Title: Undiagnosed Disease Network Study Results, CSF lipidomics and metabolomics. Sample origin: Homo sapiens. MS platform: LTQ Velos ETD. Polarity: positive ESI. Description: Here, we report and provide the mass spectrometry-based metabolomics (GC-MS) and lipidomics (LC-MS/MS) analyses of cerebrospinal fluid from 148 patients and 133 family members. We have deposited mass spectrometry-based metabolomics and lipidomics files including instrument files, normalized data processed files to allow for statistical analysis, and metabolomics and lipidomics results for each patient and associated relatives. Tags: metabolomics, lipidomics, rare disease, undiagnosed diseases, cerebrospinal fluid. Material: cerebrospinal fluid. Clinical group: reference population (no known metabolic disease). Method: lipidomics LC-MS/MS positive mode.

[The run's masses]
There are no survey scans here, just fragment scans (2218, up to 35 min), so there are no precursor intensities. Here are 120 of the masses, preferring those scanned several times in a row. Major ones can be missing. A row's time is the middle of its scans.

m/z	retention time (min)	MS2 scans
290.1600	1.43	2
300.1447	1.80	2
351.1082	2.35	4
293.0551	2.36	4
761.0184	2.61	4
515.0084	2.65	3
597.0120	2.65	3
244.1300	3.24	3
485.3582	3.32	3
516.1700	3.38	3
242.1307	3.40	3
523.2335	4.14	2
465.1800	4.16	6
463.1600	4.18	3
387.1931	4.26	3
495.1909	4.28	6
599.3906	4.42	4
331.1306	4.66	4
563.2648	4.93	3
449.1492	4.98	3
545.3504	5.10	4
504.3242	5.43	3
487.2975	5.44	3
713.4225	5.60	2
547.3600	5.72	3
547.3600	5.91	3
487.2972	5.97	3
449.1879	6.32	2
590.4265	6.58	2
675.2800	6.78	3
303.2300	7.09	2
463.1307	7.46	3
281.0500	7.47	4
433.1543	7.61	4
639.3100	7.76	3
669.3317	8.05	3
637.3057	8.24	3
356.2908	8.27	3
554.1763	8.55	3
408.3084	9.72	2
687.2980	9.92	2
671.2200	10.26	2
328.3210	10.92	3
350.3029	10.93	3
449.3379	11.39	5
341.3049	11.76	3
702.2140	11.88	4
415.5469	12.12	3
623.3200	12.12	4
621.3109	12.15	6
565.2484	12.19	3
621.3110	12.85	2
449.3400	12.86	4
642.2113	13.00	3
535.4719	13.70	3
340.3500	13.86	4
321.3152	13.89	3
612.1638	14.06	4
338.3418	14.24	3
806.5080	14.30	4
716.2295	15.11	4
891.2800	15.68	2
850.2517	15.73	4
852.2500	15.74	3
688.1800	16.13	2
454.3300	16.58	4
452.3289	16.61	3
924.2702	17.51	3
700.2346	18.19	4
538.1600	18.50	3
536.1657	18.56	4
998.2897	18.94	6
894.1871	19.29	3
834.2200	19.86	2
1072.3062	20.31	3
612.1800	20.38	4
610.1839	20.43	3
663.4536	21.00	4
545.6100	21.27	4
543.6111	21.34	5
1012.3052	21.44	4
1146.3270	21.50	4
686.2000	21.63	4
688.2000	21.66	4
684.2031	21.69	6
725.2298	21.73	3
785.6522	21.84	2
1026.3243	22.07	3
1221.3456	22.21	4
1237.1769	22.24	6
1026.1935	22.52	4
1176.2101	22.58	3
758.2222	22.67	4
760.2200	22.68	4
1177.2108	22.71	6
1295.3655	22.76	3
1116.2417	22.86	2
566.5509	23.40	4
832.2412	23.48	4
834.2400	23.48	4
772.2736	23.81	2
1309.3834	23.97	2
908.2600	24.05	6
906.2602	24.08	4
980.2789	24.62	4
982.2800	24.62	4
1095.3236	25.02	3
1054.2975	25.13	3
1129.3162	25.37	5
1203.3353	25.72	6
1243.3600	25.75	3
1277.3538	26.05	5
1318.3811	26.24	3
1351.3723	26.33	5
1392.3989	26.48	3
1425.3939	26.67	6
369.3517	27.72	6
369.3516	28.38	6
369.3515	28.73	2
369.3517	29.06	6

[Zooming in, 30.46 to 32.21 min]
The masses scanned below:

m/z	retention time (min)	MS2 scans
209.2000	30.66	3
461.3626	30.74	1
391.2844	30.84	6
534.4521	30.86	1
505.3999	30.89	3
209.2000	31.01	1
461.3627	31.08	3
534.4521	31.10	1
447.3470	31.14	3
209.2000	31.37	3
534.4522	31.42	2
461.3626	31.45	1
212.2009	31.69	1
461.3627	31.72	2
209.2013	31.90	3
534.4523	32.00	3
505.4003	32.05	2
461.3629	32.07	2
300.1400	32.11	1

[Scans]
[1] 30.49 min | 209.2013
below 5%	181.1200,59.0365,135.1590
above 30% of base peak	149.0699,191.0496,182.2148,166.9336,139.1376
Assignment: The ion is C13H25N2+. This scan alone may not settle the call. Much of the strong signal is not assigned to this ion.

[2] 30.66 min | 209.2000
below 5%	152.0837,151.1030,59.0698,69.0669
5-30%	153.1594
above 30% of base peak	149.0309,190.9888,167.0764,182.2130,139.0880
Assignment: Tentative composition C13H25N2+. This scan alone may not settle the call. Much of the strong signal is not assigned to this ion.

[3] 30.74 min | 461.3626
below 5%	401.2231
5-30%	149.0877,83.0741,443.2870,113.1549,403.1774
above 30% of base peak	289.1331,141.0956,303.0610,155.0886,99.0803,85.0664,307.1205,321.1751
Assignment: Tentative composition C29H49O4+. This ion alone may not settle the call. Much of the strong signal is not assigned to this ion.

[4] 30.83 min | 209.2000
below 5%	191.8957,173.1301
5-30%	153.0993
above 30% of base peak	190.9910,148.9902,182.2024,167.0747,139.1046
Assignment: Tentative composition C13H25N2+. This scan alone may not settle the call. Much of the strong signal is not assigned to this ion.

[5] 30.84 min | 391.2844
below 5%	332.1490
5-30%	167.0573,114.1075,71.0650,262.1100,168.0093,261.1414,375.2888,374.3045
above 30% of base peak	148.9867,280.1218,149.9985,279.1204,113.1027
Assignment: Tentative composition C24H39O4+. This scan alone may not settle the call. Much of the strong signal is not assigned to this ion.

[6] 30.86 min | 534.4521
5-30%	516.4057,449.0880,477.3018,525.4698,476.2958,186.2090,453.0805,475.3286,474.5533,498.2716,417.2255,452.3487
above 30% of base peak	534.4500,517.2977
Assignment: Tentative composition C33H60NO4+. This scan alone may not settle the call.

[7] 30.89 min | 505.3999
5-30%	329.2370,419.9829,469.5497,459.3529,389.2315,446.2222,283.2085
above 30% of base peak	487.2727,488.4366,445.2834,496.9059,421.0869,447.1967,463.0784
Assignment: Tentative composition C30H53N2O4+. This scan alone may not settle the call. Much of the strong signal is not assigned to this ion.

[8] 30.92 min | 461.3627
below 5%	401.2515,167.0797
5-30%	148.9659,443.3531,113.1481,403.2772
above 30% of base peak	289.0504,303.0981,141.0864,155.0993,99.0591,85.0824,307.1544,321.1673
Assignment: Tentative composition C29H49O4+. This ion alone may not settle the call. Much of the strong signal is not assigned to this ion.

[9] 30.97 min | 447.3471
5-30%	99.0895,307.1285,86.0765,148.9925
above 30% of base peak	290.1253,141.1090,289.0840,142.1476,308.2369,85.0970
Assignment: Tentative composition C28H47O4+. This scan alone may not settle the call. Much of the strong signal is not assigned to this ion.

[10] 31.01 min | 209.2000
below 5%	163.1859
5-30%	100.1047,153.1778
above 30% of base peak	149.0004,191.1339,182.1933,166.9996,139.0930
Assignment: The ion is C13H25N2+. This scan alone may not settle the call. Much of the strong signal is not assigned to this ion.

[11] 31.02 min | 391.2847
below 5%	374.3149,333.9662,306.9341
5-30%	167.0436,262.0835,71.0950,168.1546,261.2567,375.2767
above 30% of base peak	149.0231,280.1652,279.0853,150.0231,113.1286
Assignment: Likely formula C24H38O4 ([M+H]+, ion C24H39O4+).

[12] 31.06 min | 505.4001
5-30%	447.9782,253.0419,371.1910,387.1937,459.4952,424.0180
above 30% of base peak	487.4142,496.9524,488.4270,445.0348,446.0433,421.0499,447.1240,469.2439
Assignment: Tentative composition C30H53N2O4+. This scan alone may not settle the call. Much of the strong signal is not assigned to this ion.

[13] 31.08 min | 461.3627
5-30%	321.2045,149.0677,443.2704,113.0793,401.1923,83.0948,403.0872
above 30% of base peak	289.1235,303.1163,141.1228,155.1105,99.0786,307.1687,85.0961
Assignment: Tentative composition C29H49O4+. This ion alone may not settle the call. Much of the strong signal is not assigned to this ion.

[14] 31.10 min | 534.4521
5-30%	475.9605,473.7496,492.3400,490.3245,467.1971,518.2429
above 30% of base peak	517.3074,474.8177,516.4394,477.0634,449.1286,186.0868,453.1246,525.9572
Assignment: Tentative composition C33H60NO4+. This scan alone may not settle the call.

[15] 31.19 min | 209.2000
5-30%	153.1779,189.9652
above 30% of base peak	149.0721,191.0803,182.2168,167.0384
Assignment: Tentative composition C13H25N2+. This scan alone may not settle the call. Much of the strong signal is not assigned to this ion.

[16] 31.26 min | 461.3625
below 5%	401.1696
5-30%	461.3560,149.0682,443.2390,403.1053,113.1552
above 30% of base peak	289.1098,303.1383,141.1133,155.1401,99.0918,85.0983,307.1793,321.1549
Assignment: Tentative composition C29H49O4+. This ion alone may not settle the call. Much of the strong signal is not assigned to this ion.

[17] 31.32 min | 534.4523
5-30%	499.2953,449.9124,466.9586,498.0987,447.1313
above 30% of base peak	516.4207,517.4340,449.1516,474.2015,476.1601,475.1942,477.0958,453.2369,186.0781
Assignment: Tentative composition C33H60NO4+. This scan alone may not settle the call.

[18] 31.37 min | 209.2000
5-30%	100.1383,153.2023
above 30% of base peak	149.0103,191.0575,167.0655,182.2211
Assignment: Tentative composition C13H25N2+. This scan alone may not settle the call. Much of the strong signal is not assigned to this ion.

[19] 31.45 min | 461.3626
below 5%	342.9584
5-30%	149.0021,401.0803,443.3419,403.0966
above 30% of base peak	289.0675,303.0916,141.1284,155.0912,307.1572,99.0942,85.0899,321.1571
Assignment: Tentative composition C29H49O4+. This ion alone may not settle the call. Much of the strong signal is not assigned to this ion.

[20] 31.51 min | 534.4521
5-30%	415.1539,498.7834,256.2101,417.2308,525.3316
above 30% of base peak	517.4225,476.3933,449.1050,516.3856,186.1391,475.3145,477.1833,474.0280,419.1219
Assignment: Tentative composition C33H60NO4+. This scan alone may not settle the call.

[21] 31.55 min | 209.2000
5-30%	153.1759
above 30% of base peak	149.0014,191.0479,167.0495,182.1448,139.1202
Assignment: Tentative composition C13H25N2+. This scan alone may not settle the call. Much of the strong signal is not assigned to this ion.

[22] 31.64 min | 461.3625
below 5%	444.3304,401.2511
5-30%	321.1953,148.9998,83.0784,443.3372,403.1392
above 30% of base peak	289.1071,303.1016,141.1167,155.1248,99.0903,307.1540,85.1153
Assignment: Tentative composition C29H49O4+. This ion alone may not settle the call. Much of the strong signal is not assigned to this ion.

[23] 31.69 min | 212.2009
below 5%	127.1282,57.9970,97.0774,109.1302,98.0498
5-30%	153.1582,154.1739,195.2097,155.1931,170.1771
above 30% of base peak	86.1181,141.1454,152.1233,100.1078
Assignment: Tentative composition C13H26NO+. This scan alone may not settle the call. Much of the strong signal is not assigned to this ion.

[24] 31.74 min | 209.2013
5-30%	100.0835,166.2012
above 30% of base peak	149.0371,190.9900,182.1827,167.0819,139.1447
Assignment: Tentative composition C13H25N2+. This scan alone may not settle the call. Much of the strong signal is not assigned to this ion.

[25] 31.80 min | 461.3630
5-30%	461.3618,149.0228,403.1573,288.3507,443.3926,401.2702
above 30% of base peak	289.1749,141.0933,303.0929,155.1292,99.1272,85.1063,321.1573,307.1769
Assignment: Tentative composition C29H49O4+. This ion alone may not settle the call. Much of the strong signal is not assigned to this ion.

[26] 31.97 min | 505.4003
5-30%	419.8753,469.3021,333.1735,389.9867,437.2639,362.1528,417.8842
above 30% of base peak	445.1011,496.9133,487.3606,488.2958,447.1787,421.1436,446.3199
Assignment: Tentative composition C30H53N2O4+. This scan alone may not settle the call. Much of the strong signal is not assigned to this ion.

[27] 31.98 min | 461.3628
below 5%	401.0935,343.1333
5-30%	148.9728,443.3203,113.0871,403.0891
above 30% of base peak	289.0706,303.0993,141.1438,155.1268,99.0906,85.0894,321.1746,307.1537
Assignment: Tentative composition C29H49O4+. This ion alone may not settle the call. Much of the strong signal is not assigned to this ion.

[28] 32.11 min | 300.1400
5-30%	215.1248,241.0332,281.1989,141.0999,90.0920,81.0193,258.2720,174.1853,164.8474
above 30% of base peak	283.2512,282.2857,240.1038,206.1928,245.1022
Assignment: Fragments with one fitting formula: 90.0920 C4H12NO+. No formula scored well. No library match.

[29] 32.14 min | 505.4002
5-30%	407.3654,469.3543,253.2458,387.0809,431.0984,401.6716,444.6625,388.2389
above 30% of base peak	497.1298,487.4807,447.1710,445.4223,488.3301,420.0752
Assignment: Tentative composition C30H53N2O4+. This scan alone may not settle the call. Much of the strong signal is not assigned to this ion.

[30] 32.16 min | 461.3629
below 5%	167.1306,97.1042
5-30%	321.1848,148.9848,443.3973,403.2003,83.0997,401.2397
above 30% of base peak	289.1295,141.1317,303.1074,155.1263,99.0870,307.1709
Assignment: Tentative composition C29H49O4+. This ion alone may not settle the call. Much of the strong signal is not assigned to this ion.

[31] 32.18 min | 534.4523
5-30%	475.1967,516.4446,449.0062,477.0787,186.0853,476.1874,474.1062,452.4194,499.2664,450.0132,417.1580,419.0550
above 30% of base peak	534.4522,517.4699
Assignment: Tentative composition C33H60NO4+. This scan alone may not settle the call.

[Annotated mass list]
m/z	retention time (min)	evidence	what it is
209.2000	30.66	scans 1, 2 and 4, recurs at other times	probably C13H25N2+ (the spectrum may be mixed) (perhaps background, or a peak's tail)
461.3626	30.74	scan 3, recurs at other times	tentatively C29H49O4+ (the spectrum may be mixed) (perhaps background, or a peak's tail)
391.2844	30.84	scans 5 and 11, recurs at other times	probably C24H38O4 [M+H]+ (perhaps background, or a peak's tail)
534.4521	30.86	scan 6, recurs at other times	tentatively C33H60NO4+ (perhaps background, or a peak's tail)
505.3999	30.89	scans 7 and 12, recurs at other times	tentatively C30H53N2O4+ (the spectrum may be mixed) (perhaps background, or a peak's tail)
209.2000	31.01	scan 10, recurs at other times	probably C13H25N2+ (the spectrum may be mixed) (perhaps background, or a peak's tail)
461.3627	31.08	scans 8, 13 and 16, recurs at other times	tentatively C29H49O4+ (the spectrum may be mixed) (perhaps background, or a peak's tail)
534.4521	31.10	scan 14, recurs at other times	tentatively C33H60NO4+ (perhaps background, or a peak's tail)
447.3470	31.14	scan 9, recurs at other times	tentatively C28H47O4+ (the spectrum may be mixed) (perhaps background, or a peak's tail)
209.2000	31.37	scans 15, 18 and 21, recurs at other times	tentatively C13H25N2+ (the spectrum may be mixed) (perhaps background, or a peak's tail)
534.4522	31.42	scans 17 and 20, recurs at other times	tentatively C33H60NO4+ (perhaps background, or a peak's tail)
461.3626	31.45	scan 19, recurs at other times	tentatively C29H49O4+ (the spectrum may be mixed) (perhaps background, or a peak's tail)
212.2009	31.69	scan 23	tentatively C13H26NO+ (the spectrum may be mixed)
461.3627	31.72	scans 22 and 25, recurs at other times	tentatively C29H49O4+ (the spectrum may be mixed) (perhaps background, or a peak's tail)
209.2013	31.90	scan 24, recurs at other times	tentatively C13H25N2+ (the spectrum may be mixed) (perhaps background, or a peak's tail)
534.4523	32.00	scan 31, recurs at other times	tentatively C33H60NO4+ (perhaps background, or a peak's tail)
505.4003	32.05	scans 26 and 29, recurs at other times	tentatively C30H53N2O4+ (the spectrum may be mixed) (perhaps background, or a peak's tail)
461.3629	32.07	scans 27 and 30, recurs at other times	tentatively C29H49O4+ (the spectrum may be mixed) (perhaps background, or a peak's tail)
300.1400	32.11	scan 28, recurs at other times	unknown (perhaps background, or a peak's tail)